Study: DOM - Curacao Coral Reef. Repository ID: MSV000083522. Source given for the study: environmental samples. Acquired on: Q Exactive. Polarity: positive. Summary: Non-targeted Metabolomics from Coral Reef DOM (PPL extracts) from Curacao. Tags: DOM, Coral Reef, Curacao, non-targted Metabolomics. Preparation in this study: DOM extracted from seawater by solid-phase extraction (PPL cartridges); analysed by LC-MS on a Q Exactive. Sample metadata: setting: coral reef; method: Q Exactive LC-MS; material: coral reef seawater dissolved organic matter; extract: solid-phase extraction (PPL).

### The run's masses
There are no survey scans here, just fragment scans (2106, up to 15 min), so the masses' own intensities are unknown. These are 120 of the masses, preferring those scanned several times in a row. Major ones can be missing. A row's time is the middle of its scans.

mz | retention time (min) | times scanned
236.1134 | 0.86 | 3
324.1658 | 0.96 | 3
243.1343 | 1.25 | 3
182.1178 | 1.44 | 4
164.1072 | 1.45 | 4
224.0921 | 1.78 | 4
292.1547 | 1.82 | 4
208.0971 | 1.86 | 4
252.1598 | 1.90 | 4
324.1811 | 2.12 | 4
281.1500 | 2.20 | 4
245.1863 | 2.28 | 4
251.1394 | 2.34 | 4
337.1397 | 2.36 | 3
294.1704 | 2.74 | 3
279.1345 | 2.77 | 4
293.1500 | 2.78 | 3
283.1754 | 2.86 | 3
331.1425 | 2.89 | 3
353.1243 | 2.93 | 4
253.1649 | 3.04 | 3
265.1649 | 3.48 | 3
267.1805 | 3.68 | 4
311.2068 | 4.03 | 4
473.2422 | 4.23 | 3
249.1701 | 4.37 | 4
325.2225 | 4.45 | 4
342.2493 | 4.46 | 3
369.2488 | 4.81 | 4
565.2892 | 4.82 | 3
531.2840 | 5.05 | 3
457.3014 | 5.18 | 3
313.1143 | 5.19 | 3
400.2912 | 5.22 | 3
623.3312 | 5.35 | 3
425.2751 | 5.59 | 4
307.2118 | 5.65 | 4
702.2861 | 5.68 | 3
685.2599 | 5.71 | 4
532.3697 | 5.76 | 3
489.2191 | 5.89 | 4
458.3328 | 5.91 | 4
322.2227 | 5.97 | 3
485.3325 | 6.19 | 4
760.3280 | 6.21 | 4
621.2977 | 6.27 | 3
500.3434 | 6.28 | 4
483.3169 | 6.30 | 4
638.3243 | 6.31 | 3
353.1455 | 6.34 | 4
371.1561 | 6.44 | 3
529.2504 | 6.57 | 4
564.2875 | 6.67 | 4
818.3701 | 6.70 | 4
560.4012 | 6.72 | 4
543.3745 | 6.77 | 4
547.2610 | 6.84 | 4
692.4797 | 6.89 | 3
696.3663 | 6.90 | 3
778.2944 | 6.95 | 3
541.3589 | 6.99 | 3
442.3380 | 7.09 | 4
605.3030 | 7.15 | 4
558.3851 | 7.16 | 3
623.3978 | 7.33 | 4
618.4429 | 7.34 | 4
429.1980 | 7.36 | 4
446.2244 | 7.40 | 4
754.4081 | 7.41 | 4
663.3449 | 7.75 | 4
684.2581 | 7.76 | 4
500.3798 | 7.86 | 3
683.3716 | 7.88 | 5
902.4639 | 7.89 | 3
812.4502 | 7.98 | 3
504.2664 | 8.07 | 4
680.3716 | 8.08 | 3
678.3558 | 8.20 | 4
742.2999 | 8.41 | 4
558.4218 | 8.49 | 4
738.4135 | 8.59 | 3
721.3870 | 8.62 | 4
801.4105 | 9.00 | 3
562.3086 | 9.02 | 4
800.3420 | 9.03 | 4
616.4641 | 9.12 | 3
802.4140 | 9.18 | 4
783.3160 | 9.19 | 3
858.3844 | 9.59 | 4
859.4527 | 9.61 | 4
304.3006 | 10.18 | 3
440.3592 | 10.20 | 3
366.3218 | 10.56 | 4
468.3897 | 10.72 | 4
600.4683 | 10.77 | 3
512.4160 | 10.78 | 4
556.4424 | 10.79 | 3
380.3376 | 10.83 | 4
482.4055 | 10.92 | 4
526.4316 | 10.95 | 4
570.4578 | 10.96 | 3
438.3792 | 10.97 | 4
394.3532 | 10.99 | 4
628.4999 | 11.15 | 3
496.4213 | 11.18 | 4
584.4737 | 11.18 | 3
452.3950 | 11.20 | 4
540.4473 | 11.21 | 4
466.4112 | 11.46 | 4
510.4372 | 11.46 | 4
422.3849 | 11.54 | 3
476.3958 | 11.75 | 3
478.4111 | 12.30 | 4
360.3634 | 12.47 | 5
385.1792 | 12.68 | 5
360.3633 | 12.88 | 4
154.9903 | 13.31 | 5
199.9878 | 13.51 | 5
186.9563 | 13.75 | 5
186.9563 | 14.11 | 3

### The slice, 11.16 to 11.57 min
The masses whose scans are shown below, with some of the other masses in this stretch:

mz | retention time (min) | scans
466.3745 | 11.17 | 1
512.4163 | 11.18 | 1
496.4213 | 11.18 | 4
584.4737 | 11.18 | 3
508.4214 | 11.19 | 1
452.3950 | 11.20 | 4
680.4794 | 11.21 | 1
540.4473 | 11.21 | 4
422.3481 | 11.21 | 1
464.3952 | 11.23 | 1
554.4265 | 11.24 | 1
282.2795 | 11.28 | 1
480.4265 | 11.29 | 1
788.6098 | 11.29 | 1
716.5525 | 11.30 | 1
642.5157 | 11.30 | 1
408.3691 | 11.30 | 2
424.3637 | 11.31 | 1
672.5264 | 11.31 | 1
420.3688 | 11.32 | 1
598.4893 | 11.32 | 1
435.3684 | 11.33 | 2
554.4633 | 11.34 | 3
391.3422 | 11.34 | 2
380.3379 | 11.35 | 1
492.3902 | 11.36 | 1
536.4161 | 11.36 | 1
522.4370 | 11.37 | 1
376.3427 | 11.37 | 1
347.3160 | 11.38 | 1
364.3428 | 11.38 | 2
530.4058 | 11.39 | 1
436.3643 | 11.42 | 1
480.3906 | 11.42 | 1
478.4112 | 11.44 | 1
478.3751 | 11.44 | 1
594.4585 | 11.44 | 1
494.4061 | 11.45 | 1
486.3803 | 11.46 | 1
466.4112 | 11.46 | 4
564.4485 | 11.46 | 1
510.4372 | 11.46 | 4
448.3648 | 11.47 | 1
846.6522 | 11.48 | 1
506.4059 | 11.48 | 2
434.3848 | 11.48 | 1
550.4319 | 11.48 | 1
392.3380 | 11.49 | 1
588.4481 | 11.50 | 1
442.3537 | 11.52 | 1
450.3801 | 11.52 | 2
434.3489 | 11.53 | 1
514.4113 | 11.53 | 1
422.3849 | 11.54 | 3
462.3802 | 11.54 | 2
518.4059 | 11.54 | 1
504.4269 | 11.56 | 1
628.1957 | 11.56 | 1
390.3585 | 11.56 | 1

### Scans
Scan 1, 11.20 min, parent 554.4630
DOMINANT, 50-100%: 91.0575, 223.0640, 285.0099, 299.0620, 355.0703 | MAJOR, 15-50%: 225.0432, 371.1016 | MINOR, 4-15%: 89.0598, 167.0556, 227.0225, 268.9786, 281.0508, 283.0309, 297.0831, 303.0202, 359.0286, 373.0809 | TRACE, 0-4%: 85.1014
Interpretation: Likely siloxane background ion. Confidence 0.95.

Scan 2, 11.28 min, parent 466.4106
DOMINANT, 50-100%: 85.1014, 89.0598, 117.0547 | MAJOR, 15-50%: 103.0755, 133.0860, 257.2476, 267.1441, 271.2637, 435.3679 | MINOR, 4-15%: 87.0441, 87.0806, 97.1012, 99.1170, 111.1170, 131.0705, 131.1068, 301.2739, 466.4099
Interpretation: C25H56NO6+; most likely C25H52O6 as [M+NH4]+. No structure assigned. Confidence 0.90. Likely class: Organooxygen compounds. This scan alone may not settle the call.
Peak assignments:
466.4099 C25H56NO6+ (precursor)
435.3679 C24H51O6+ loss of CH5N
131.1068 C7H15O2+
131.0705 C6H11O3+
117.0547 C5H9O3+
111.1170 C8H15+
103.0755 C5H11O2+
99.1170 C7H15+
97.1012 C7H13+
87.0806 C5H11O+
87.0441 C4H7O2+
85.1014 C6H13+
Candidates for C25H52O6 [M+NH4]+, with the chance of each:
CCCCCCCCCCCCOCCOCCOCC(C)OCC(C)OCC(C)O (in silico), p=0.09
CCCCCCCCCCCCOCC(C)OCC(C)OCC(C)OCCOCCO, p=0.05
not listed, p=0.86

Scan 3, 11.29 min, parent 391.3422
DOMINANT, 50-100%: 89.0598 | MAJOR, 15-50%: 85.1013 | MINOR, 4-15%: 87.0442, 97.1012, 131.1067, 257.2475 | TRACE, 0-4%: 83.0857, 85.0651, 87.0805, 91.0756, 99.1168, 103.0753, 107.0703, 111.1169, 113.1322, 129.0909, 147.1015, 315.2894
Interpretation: Ion formula C22H47O5+; adduct and structure open. Confidence 1.00. Likely class: Organooxygen compounds.
Peak assignments:
257.2475 C16H33O2+ loss of C6H14O3
131.1067 C7H15O2+
97.1012 C7H13+
87.0442 C4H7O2+
85.1013 C6H13+

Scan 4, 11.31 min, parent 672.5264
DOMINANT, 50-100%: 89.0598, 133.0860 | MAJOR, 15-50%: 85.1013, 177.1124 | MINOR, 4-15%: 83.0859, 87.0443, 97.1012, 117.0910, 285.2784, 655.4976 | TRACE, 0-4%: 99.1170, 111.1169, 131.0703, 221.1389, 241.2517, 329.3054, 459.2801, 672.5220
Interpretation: C34H74NO11+; most likely C34H70O11 as [M+NH4]+. No structure assigned. Confidence 0.97. Likely class: Organooxygen compounds.
Peak assignments:
672.5220 C34H74NO11+ (precursor)
655.4976 C34H71O11+ loss of NH3
285.2784 C18H37O2+
177.1124 C8H17O4+
133.0860 C6H13O3+
117.0910 C6H13O2+
97.1012 C7H13+
89.0598 C4H9O2+
87.0443 C4H7O2+
85.1013 C6H13+
83.0859 C6H11+
Candidates for C34H70O11 [M+NH4]+, with the chance of each:
CCCCCCCCCCCCCCOCCOCCOCCOCCOCCOCCOCCOCCOCCOCCO, p=0.50
not listed, p=0.50

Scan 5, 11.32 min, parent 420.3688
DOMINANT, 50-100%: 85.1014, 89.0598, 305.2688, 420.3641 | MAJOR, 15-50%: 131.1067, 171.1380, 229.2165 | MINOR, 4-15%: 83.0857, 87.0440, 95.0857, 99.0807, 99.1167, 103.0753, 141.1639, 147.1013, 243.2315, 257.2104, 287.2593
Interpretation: Ranked ion formulas (unconfirmed): C23H50NO5+, score 0.73. Under C23H50NO5+: peaks explained: 305.2688 C17H37O4+, 287.2593 C17H35O3+, 243.2315 C15H31O2+, 229.2165 C14H29O2+, 171.1380 C10H19O2+, 147.1013 C7H15O3+, 141.1639 C10H21+, 131.1067 C7H15O2+, 103.0753 C5H11O2+, 99.1167 C7H15+, 99.0807 C6H11O+, 95.0857 C7H11+, 87.0440 C4H7O2+, 85.1014 C6H13+, 83.0857 C6H11+.

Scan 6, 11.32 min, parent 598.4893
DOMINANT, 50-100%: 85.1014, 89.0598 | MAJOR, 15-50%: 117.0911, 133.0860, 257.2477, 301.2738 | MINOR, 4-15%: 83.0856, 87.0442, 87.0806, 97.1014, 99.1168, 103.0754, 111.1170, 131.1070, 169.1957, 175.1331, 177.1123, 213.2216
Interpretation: C31H68NO9+; most likely C31H64O9 as [M+NH4]+. No structure assigned. Confidence 0.99. Likely class: Organooxygen compounds.
Peak assignments:
301.2738 C18H37O3+
257.2477 C16H33O2+
213.2216 C14H29O+
175.1331 C9H19O3+
169.1957 C12H25+
131.1070 C7H15O2+
117.0911 C6H13O2+
111.1170 C8H15+
103.0754 C5H11O2+
99.1168 C7H15+
97.1014 C7H13+
87.0806 C5H11O+
87.0442 C4H7O2+
85.1014 C6H13+
83.0856 C6H11+
Candidates for C31H64O9 [M+NH4]+, with the chance of each:
CCCCCCCCCCCCOCCOCCOCCOCCOCCOCCOCCOCCOC(C)C, p=0.09
CCCCCCCCCCCCOCC(C)OCC(C)OCC(C)OCCOCCOCCOCCOCCO, p=0.04
not listed, p=0.87

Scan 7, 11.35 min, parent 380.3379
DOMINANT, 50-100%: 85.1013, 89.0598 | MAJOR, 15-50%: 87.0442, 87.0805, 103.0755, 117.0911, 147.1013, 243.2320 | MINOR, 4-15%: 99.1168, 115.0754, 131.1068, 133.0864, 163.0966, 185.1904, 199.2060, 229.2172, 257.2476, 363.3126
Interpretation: Low-mass fragments fit 133.0864 C6H13O3+, 131.1068 C7H15O2+, 117.0911 C6H13O2+, 115.0754 C6H11O2+, 103.0755 C5H11O2+, 99.1168 C7H15+, 89.0598 C4H9O2+, 87.0805 C5H11O+, 87.0442 C4H7O2+, 85.1013 C6H13+. Commonly read as 89.0598 (polyethylene glycol unit), though other structures fit.

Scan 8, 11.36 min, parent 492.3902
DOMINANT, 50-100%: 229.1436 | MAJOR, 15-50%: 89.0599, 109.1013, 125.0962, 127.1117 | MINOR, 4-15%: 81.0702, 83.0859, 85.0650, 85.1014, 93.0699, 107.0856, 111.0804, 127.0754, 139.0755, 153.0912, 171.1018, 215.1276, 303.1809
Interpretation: Best ion formula, uncertain: C26H54NO7+. Confidence 0.57.
Peak assignments:
229.1436 C12H21O4+
215.1276 C11H19O4+
171.1018 C9H15O3+
153.0912 C9H13O2+
139.0755 C8H11O2+
127.1117 C8H15O+
127.0754 C7H11O2+
125.0962 C8H13O+
111.0804 C7H11O+
109.1013 C8H13+
107.0856 C8H11+
93.0699 C7H9+
85.1014 C6H13+
85.0650 C5H9O+
83.0859 C6H11+
81.0702 C6H9+

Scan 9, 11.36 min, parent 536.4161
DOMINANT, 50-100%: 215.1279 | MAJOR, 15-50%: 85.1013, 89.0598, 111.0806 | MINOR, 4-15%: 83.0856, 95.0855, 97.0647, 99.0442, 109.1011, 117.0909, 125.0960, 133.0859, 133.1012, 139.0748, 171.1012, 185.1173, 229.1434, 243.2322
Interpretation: Best ion formula, uncertain: C28H58NO8+. Another ion of the same compound would help confirm this. Confidence 0.58.
Peak assignments:
243.2322 C15H31O2+
229.1434 C12H21O4+
215.1279 C11H19O4+
185.1173 C10H17O3+
171.1012 C9H15O3+
139.0748 C8H11O2+
133.1012 C10H13+
125.0960 C8H13O+
117.0909 C6H13O2+
111.0806 C7H11O+
109.1011 C8H13+
99.0442 C5H7O2+
97.0647 C6H9O+
95.0855 C7H11+
85.1013 C6H13+
83.0856 C6H11+

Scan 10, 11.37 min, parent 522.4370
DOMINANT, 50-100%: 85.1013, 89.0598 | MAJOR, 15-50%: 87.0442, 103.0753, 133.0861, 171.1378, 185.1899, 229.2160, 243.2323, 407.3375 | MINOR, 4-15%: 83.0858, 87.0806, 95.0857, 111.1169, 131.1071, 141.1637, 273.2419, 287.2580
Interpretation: C28H60NO7+; most likely C28H56O7 as [M+NH4]+. No structure assigned. Confidence 0.91.
Peak assignments:
407.3375 C22H47O6+ loss of C6H13NO
287.2580 C17H35O3+
273.2419 C16H33O3+
243.2323 C15H31O2+
229.2160 C14H29O2+
185.1899 C12H25O+
171.1378 C10H19O2+
141.1637 C10H21+
131.1071 C7H15O2+
111.1169 C8H15+
103.0753 C5H11O2+
95.0857 C7H11+
87.0806 C5H11O+
87.0442 C4H7O2+
85.1013 C6H13+
83.0858 C6H11+

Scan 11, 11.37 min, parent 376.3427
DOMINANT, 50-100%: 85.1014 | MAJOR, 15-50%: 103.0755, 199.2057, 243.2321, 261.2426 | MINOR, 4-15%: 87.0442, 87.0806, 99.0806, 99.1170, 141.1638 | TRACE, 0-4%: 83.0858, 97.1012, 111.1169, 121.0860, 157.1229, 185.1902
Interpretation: C21H46NO4+; most likely C21H42O4 as [M+NH4]+. No structure assigned. Confidence 0.86.
Peak assignments:
261.2426 C15H33O3+ loss of C6H13NO
243.2321 C15H31O2+ loss of C6H15NO2
199.2057 C13H27O+ loss of C8H19NO3
141.1638 C10H21+
103.0755 C5H11O2+
99.1170 C7H15+
99.0806 C6H11O+
87.0806 C5H11O+
87.0442 C4H7O2+
85.1014 C6H13+

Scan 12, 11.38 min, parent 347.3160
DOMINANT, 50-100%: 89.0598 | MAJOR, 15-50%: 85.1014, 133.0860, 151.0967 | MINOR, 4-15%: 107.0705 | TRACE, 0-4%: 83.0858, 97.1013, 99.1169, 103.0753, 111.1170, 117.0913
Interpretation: Ion formula C20H43O4+; adduct and structure open. Confidence 1.00. Likely class: Organooxygen compounds.
Peak assignments:
151.0967 C6H15O4+ loss of C14H28
107.0705 C4H11O3+
85.1014 C6H13+

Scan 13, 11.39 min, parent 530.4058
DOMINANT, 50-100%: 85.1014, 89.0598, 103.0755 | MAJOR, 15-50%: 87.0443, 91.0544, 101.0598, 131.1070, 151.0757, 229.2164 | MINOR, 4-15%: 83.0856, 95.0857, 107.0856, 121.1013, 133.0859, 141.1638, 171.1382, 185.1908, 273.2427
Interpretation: C29H56NO7+; most likely C29H52O7 as [M+NH4]+. No structure assigned. Confidence 0.95. Likely class: Benzene and substituted derivatives.
Peak assignments:
273.2427 C16H33O3+
229.2164 C14H29O2+
185.1908 C12H25O+
171.1382 C10H19O2+
151.0757 C9H11O2+
141.1638 C10H21+
131.1070 C7H15O2+
121.1013 C9H13+
107.0856 C8H11+
103.0755 C5H11O2+
101.0598 C5H9O2+
95.0857 C7H11+
91.0544 C7H7+
87.0443 C4H7O2+
85.1014 C6H13+
83.0856 C6H11+

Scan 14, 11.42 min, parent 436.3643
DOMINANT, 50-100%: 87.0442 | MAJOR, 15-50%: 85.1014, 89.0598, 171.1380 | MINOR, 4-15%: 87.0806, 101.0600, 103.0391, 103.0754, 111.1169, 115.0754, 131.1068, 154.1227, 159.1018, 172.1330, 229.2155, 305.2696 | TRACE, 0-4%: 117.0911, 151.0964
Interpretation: C23H50NO6+; most likely C23H46O6 as [M+NH4]+. No structure assigned. Confidence 0.84.
Peak assignments:
305.2696 C17H37O4+ loss of C6H13NO2
229.2155 C14H29O2+
172.1330 C9H18NO2+
171.1380 C10H19O2+
159.1018 C8H15O3+
154.1227 C9H16NO+
131.1068 C7H15O2+
115.0754 C6H11O2+
111.1169 C8H15+
103.0754 C5H11O2+
103.0391 C4H7O3+
101.0600 C5H9O2+
87.0806 C5H11O+
87.0442 C4H7O2+
85.1014 C6H13+

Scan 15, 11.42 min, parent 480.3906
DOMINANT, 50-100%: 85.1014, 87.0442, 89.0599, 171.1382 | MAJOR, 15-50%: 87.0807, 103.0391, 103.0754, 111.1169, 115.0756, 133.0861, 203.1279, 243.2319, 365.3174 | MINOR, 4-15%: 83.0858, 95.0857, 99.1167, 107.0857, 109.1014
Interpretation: C25H54NO7+; most likely C25H50O7 as [M+NH4]+. No structure assigned. Confidence 0.91.
Peak assignments:
243.2319 C15H31O2+
203.1279 C10H19O4+
171.1382 C10H19O2+
115.0756 C6H11O2+
111.1169 C8H15+
109.1014 C8H13+
107.0857 C8H11+
103.0754 C5H11O2+
103.0391 C4H7O3+
99.1167 C7H15+
95.0857 C7H11+
87.0807 C5H11O+
87.0442 C4H7O2+
85.1014 C6H13+
83.0858 C6H11+
Candidates for C25H50O7 [M+NH4]+, with the chance of each:
C=CCOCCOCCOCCOCCOCCOCCOCCCCCCCCCC, p=0.11
not listed, p=0.89

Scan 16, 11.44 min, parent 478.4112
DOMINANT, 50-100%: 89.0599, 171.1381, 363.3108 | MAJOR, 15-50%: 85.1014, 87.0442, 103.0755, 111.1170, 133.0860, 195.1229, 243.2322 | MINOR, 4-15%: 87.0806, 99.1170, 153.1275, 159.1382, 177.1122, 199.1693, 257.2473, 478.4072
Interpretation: C26H56NO6+; most likely C26H52O6 as [M+NH4]+. No structure assigned. Confidence 0.86.
Peak assignments:
478.4072 C26H56NO6+ (precursor)
363.3108 C20H43O5+ loss of C6H13NO
257.2473 C16H33O2+
243.2322 C15H31O2+
199.1693 C12H23O2+
195.1229 C8H19O5+
171.1381 C10H19O2+
159.1382 C9H19O2+
153.1275 C10H17O+
111.1170 C8H15+
103.0755 C5H11O2+
99.1170 C7H15+
87.0806 C5H11O+
87.0442 C4H7O2+
85.1014 C6H13+

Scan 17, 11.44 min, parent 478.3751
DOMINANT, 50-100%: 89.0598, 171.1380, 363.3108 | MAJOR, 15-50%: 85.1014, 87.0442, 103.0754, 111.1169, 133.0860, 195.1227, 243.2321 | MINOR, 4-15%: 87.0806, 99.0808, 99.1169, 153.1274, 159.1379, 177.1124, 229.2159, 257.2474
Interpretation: C25H52NO7+; most likely C25H48O7 as [M+NH4]+. No structure assigned. Confidence 0.82.
Peak assignments:
363.3108 C20H43O5+ loss of C5H9NO2
257.2474 C16H33O2+
243.2321 C15H31O2+
229.2159 C14H29O2+
195.1227 C8H19O5+
171.1380 C10H19O2+
159.1379 C9H19O2+
153.1274 C10H17O+
111.1169 C8H15+
103.0754 C5H11O2+
99.1169 C7H15+
99.0808 C6H11O+
87.0806 C5H11O+
87.0442 C4H7O2+
85.1014 C6H13+

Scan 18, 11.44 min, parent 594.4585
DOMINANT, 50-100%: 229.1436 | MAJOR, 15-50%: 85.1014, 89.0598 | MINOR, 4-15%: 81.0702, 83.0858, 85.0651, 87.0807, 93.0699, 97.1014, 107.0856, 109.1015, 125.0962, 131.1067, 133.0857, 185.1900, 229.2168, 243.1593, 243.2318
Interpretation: Ranked ion formulas (unconfirmed): C31H64NO9+, score 0.68. If right, neutral C31H60O9, [M+NH4]+. Under C31H64NO9+: fragment formulas: 243.2318 C15H31O2+, 243.1593 C13H23O4+, 229.2168 C14H29O2+, 229.1436 C12H21O4+, 185.1900 C12H25O+, 131.1067 C7H15O2+, 125.0962 C8H13O+, 109.1015 C8H13+, 107.0856 C8H11+, 97.1014 C7H13+, 93.0699 C7H9+, 87.0807 C5H11O+, 85.1014 C6H13+, 85.0651 C5H9O+, 83.0858 C6H11+, 81.0702 C6H9+.

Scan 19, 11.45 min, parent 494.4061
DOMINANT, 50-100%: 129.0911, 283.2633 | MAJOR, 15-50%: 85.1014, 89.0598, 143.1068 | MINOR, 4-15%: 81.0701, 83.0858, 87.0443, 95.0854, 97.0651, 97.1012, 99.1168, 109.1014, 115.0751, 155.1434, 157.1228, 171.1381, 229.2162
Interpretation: Low-mass fragments fit 171.1381 C10H19O2+, 157.1228 C9H17O2+, 143.1068 C8H15O2+, 129.0911 C7H13O2+, 97.0651 C6H9O+, 95.0854 C7H11+, 89.0598 C4H9O2+, 87.0443 C4H7O2+, 85.1014 C6H13+, 83.0858 C6H11+, 81.0701 C6H9+. Commonly read as 89.0598 (polyethylene glycol unit), though other structures fit. Ranked ion formulas (unconfirmed): C26H56NO7+, score 0.49.

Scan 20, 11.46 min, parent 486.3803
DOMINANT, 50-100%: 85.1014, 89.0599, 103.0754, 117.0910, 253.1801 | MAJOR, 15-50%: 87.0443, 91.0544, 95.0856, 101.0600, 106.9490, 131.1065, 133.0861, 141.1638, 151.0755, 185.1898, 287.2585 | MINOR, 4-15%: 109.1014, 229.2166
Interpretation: Best ion formula, uncertain: C27H52NO6+. Confidence 0.56.
Peak assignments:
287.2585 C17H35O3+ loss of C10H17NO3
253.1801 C15H25O3+
229.2166 C14H29O2+
185.1898 C12H25O+
151.0755 C9H11O2+
141.1638 C10H21+
131.1065 C7H15O2+
117.0910 C6H13O2+
109.1014 C8H13+
103.0754 C5H11O2+
101.0600 C5H9O2+
95.0856 C7H11+
91.0544 C7H7+
87.0443 C4H7O2+
85.1014 C6H13+

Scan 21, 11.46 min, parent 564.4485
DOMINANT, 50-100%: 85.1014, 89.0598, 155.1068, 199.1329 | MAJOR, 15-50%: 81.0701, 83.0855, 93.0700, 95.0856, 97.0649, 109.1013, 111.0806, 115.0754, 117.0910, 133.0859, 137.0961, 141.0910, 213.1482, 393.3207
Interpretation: Best ion formula, uncertain: C30H62NO8+. The call may need more than this one scan. Confidence 0.72.
Peak assignments:
393.3207 C21H45O6+ loss of C9H17NO2
213.1482 C12H21O3+
199.1329 C11H19O3+
155.1068 C9H15O2+
141.0910 C8H13O2+
137.0961 C9H13O+
117.0910 C6H13O2+
115.0754 C6H11O2+
111.0806 C7H11O+
109.1013 C8H13+
97.0649 C6H9O+
95.0856 C7H11+
93.0700 C7H9+
85.1014 C6H13+
83.0855 C6H11+
81.0701 C6H9+
Candidates for C30H58O8 [M+NH4]+, with the chance of each:
bis(2,3-dihydroxypropyl) tetracosanedioate, O=C(CCCCCCCCCCCCCCCCCCCCCCC(=O)OCC(O)CO)OCC(O)CO, p=0.22
not listed, p=0.78

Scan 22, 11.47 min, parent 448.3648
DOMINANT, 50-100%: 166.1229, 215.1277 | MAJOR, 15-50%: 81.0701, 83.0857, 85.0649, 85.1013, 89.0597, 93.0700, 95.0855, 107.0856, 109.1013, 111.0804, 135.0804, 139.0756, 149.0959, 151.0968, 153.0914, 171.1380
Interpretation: Ion formula C24H50NO6+; adduct and structure open. This scan alone may not settle the call. Confidence 0.91.
Peak assignments:
215.1277 C11H19O4+
171.1380 C10H19O2+
166.1229 C10H16NO+
153.0914 C9H13O2+
151.0968 C6H15O4+
149.0959 C10H13O+
139.0756 C8H11O2+
135.0804 C9H11O+
111.0804 C7H11O+
109.1013 C8H13+
107.0856 C8H11+
95.0855 C7H11+
93.0700 C7H9+
85.1013 C6H13+
85.0649 C5H9O+
83.0857 C6H11+
81.0701 C6H9+

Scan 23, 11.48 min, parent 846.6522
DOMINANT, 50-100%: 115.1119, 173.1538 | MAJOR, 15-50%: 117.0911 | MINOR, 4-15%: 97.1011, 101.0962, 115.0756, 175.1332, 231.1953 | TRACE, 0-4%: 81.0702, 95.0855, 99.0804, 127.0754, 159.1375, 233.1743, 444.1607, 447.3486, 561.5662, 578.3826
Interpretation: C43H92NO14+; most likely C43H88O14 as [M+NH4]+. No structure assigned. Confidence 0.84. Likely class: Organooxygen compounds.
Peak assignments:
231.1953 C13H27O3+
175.1332 C9H19O3+
173.1538 C10H21O2+
117.0911 C6H13O2+
115.1119 C7H15O+
115.0756 C6H11O2+
101.0962 C6H13O+
97.1011 C7H13+
Candidates for C43H88O14 [M+NH4]+, with the chance of each:
CCCCOCC(C)OCC(C)OCC(C)OCC(C)OCC(C)OCC(C)OCC(C)OCC(C)OCC(C)OCC(C)OCC(C)OCC(C)OCC(C)O (in silico), p=0.17
CCCCOC(C)COC(C)COC(C)COC(C)COC(C)COC(C)COC(C)COC(C)COC(C)COC(C)COC(C)COC(C)COC(C)CO, p=0.09
not listed, p=0.74

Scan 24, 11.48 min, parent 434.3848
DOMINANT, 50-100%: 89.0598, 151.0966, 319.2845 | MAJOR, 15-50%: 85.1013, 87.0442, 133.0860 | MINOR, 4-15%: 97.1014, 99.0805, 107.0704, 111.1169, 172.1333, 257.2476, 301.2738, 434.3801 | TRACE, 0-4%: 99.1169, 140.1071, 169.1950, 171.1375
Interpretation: C24H52NO5+; most likely C24H48O5 as [M+NH4]+. No structure assigned. Confidence 0.87.
Peak assignments:
434.3801 C24H52NO5+ (precursor)
319.2845 C18H39O4+ loss of C6H13NO
301.2738 C18H37O3+ loss of C6H15NO2
257.2476 C16H33O2+ loss of C8H19NO3
172.1333 C9H18NO2+
151.0966 C6H15O4+
111.1169 C8H15+
107.0704 C4H11O3+
99.0805 C6H11O+
97.1014 C7H13+
87.0442 C4H7O2+
85.1013 C6H13+

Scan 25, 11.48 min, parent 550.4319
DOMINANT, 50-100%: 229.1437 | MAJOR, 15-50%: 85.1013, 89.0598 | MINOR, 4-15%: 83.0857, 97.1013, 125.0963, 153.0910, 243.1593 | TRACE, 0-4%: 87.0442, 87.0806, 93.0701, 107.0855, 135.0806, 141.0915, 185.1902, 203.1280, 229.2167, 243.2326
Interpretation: Best ion formula, uncertain: C29H60NO8+. Another ion of the same compound would help confirm this. Confidence 0.68.
Peak assignments:
243.1593 C13H23O4+
229.1437 C12H21O4+
153.0910 C9H13O2+
125.0963 C8H13O+
97.1013 C7H13+
85.1013 C6H13+
83.0857 C6H11+

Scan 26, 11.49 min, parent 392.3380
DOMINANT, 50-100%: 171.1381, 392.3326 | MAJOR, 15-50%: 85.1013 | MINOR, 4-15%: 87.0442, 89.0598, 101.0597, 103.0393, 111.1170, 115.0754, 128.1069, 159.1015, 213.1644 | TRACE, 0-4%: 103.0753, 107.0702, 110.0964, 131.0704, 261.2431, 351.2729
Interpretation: Ranked ion formulas (unconfirmed): C21H46NO5+, score 0.83. Under C21H46NO5+: assigned product ions: 213.1644 C16H21+, 171.1381 C10H19O2+, 159.1015 C8H15O3+, 115.0754 C6H11O2+, 111.1170 C8H15+, 103.0393 C4H7O3+, 101.0597 C5H9O2+, 87.0442 C4H7O2+, 85.1013 C6H13+.

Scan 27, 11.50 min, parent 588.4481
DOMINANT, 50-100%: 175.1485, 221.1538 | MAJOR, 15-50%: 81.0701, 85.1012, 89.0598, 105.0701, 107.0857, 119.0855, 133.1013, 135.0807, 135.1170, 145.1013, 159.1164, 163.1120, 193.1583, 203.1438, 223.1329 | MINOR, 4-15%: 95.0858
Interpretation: Ranked ion formulas (unconfirmed): C32H62NO8+, score 0.82. If right, neutral C32H58O8, [M+NH4]+. Under C32H62NO8+: fragments: 223.1329 C13H19O3+, 221.1538 C14H21O2+, 203.1438 C14H19O+, 193.1583 C13H21O+, 175.1485 C13H19+, 163.1120 C11H15O+, 159.1164 C12H15+, 145.1013 C11H13+, 135.1170 C10H15+, 135.0807 C9H11O+, 133.1013 C10H13+, 119.0855 C9H11+, 107.0857 C8H11+, 105.0701 C8H9+, 95.0858 C7H11+, 85.1012 C6H13+, 81.0701 C6H9+.

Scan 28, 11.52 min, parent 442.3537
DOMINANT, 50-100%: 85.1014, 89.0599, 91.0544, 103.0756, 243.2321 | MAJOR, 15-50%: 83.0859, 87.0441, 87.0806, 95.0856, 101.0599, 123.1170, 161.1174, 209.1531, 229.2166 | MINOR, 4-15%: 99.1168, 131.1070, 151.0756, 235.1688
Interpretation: Best ion formula, uncertain: C25H48NO5+. Confidence 0.72.
Peak assignments:
243.2321 C15H31O2+ loss of C10H17NO3
235.1688 C15H23O2+
229.2166 C14H29O2+
209.1531 C13H21O2+
161.1174 C8H17O3+
151.0756 C9H11O2+
131.1070 C7H15O2+
123.1170 C9H15+
103.0756 C5H11O2+
101.0599 C5H9O2+
99.1168 C7H15+
95.0856 C7H11+
91.0544 C7H7+
87.0806 C5H11O+
87.0441 C4H7O2+
85.1014 C6H13+
83.0859 C6H11+

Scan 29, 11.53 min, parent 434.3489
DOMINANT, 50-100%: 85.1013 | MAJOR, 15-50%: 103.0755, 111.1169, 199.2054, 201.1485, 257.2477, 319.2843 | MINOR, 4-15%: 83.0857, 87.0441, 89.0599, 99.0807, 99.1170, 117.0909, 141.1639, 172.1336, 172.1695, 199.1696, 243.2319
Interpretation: Best ion formula, uncertain: C23H48NO6+. Confidence 0.85.
Peak assignments:
319.2843 C18H39O4+ loss of C5H9NO2
257.2477 C16H33O2+ loss of C7H15NO4
243.2319 C15H31O2+ loss of C8H17NO4
201.1485 C11H21O3+
199.2054 C13H27O+
199.1696 C12H23O2+
172.1695 C10H22NO+
172.1336 C9H18NO2+
141.1639 C10H21+
117.0909 C6H13O2+
111.1169 C8H15+
103.0755 C5H11O2+
99.1170 C7H15+
99.0807 C6H11O+
87.0441 C4H7O2+
85.1013 C6H13+
83.0857 C6H11+

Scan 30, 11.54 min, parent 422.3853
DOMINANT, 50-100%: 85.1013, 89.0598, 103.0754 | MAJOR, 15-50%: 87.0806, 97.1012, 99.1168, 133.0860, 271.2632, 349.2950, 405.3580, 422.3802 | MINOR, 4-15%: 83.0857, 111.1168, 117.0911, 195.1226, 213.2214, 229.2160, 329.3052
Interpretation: C23H52NO5+; most likely C23H48O5 as [M+NH4]+. No structure assigned. Confidence 0.92. Likely class: Organooxygen compounds.
Peak assignments:
422.3802 C23H52NO5+ (precursor)
405.3580 C23H49O5+ loss of NH3
349.2950 C19H41O5+ loss of C4H11N
329.3052 C20H41O3+
229.2160 C14H29O2+
213.2214 C14H29O+
195.1226 C8H19O5+
117.0911 C6H13O2+
111.1168 C8H15+
103.0754 C5H11O2+
99.1168 C7H15+
97.1012 C7H13+
87.0806 C5H11O+
85.1013 C6H13+
83.0857 C6H11+
Candidates for C23H48O5 [M+NH4]+, with the chance of each:
CCCCCCCCCCCCOCCOCC(C)OCC(C)OCC(C)O (in silico), p=0.17
not listed, p=0.83

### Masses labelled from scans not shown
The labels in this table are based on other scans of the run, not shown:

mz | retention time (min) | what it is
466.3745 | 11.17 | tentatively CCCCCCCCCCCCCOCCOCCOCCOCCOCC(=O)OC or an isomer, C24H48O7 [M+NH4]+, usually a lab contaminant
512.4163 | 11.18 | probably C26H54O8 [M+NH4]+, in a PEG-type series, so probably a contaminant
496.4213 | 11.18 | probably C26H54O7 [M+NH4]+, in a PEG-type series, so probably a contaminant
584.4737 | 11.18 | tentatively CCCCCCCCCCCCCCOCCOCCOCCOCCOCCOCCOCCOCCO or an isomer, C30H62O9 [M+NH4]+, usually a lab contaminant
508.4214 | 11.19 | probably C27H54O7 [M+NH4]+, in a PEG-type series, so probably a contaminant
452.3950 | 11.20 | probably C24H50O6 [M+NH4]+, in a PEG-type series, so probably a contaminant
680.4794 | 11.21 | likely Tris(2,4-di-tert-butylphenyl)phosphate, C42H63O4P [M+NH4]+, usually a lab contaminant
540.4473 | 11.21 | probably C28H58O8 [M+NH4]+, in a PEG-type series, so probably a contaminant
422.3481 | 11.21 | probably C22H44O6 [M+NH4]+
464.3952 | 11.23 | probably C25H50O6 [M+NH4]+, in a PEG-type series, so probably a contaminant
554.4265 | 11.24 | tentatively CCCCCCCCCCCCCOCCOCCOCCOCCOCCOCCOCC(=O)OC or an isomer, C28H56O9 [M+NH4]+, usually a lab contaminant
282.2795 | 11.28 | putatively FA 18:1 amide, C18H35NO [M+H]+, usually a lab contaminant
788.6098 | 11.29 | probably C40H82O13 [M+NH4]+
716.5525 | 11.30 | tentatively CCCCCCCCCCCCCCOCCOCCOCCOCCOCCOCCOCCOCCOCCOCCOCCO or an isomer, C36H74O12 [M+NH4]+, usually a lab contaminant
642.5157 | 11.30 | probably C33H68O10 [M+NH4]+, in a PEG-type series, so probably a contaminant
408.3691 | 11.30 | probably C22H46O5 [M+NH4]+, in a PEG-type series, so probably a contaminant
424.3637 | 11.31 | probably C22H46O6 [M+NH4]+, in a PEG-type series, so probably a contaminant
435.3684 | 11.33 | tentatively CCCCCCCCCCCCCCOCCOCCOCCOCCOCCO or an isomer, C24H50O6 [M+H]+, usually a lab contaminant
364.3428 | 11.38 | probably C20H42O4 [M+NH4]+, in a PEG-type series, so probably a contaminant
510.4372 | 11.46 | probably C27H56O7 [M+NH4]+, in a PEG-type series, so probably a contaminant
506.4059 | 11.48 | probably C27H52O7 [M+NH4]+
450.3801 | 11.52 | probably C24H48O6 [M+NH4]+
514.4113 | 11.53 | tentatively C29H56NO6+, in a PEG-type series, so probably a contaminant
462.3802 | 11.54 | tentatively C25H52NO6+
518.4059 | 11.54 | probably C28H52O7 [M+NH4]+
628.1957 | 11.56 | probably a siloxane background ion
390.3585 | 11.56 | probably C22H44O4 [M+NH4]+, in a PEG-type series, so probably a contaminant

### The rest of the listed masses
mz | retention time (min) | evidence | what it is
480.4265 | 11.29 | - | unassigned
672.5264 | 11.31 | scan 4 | probably C34H70O11 [M+NH4]+, in a PEG-type series, so probably a contaminant
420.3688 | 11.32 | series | probably a PEG-type polymer or detergent, one of a series 44.026 Da apart in neutral mass
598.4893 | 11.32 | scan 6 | probably C31H64O9 [M+NH4]+, in a PEG-type series, so probably a contaminant
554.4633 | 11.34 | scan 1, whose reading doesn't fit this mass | probably a PEG-type polymer or detergent, one of a series 44.026 Da apart in neutral mass
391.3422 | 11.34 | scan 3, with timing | probably [M+H]+ of the molecule that gives 408.3691 (C22H46O5), in a PEG-type series, so probably a contaminant
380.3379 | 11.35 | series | probably a PEG-type polymer or detergent, one of a series 44.026 Da apart in neutral mass
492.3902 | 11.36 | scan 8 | tentatively C26H54NO7+
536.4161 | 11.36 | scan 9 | tentatively C28H58NO8+
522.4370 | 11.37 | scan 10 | probably C28H56O7 [M+NH4]+, in a PEG-type series, so probably a contaminant
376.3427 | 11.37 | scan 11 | probably C21H42O4 [M+NH4]+, in a PEG-type series, so probably a contaminant
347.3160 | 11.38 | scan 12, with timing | probably [M+H]+ of the molecule that gives 364.3428 (C20H42O4), in a PEG-type series, so probably a contaminant
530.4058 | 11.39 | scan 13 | probably C29H52O7 [M+NH4]+
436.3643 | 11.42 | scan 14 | probably C23H46O6 [M+NH4]+
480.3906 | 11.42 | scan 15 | probably C25H50O7 [M+NH4]+
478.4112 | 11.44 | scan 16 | probably C26H52O6 [M+NH4]+, in a PEG-type series, so probably a contaminant
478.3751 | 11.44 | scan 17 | probably C25H48O7 [M+NH4]+
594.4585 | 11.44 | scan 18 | unassigned
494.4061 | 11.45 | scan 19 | unassigned
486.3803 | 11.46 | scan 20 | tentatively C27H52NO6+
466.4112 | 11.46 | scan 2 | probably C25H52O6 [M+NH4]+, in a PEG-type series, so probably a contaminant
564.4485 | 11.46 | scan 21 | tentatively C30H62NO8+
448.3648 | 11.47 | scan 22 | probably C24H50NO6+
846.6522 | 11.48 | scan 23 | probably C43H88O14 [M+NH4]+
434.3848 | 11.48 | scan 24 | probably C24H48O5 [M+NH4]+, in a PEG-type series, so probably a contaminant
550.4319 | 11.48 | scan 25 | tentatively C29H60NO8+
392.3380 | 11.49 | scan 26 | unassigned
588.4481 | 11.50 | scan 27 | unassigned
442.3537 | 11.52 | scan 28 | tentatively C25H48NO5+
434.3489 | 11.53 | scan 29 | tentatively C23H48NO6+
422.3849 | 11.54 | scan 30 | probably C23H48O5 [M+NH4]+, in a PEG-type series, so probably a contaminant
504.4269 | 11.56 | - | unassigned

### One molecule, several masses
- At 11.30 min, 2 masses probably come from one molecule, C22H46O5, in a PEG-type series, so probably a contaminant: 408.3691 [M+NH4]+ and 391.3422 [M+H]+.
- At 11.38 min, 2 masses probably come from one molecule, C20H42O4, in a PEG-type series, so probably a contaminant: 364.3428 [M+NH4]+ and 347.3160 [M+H]+.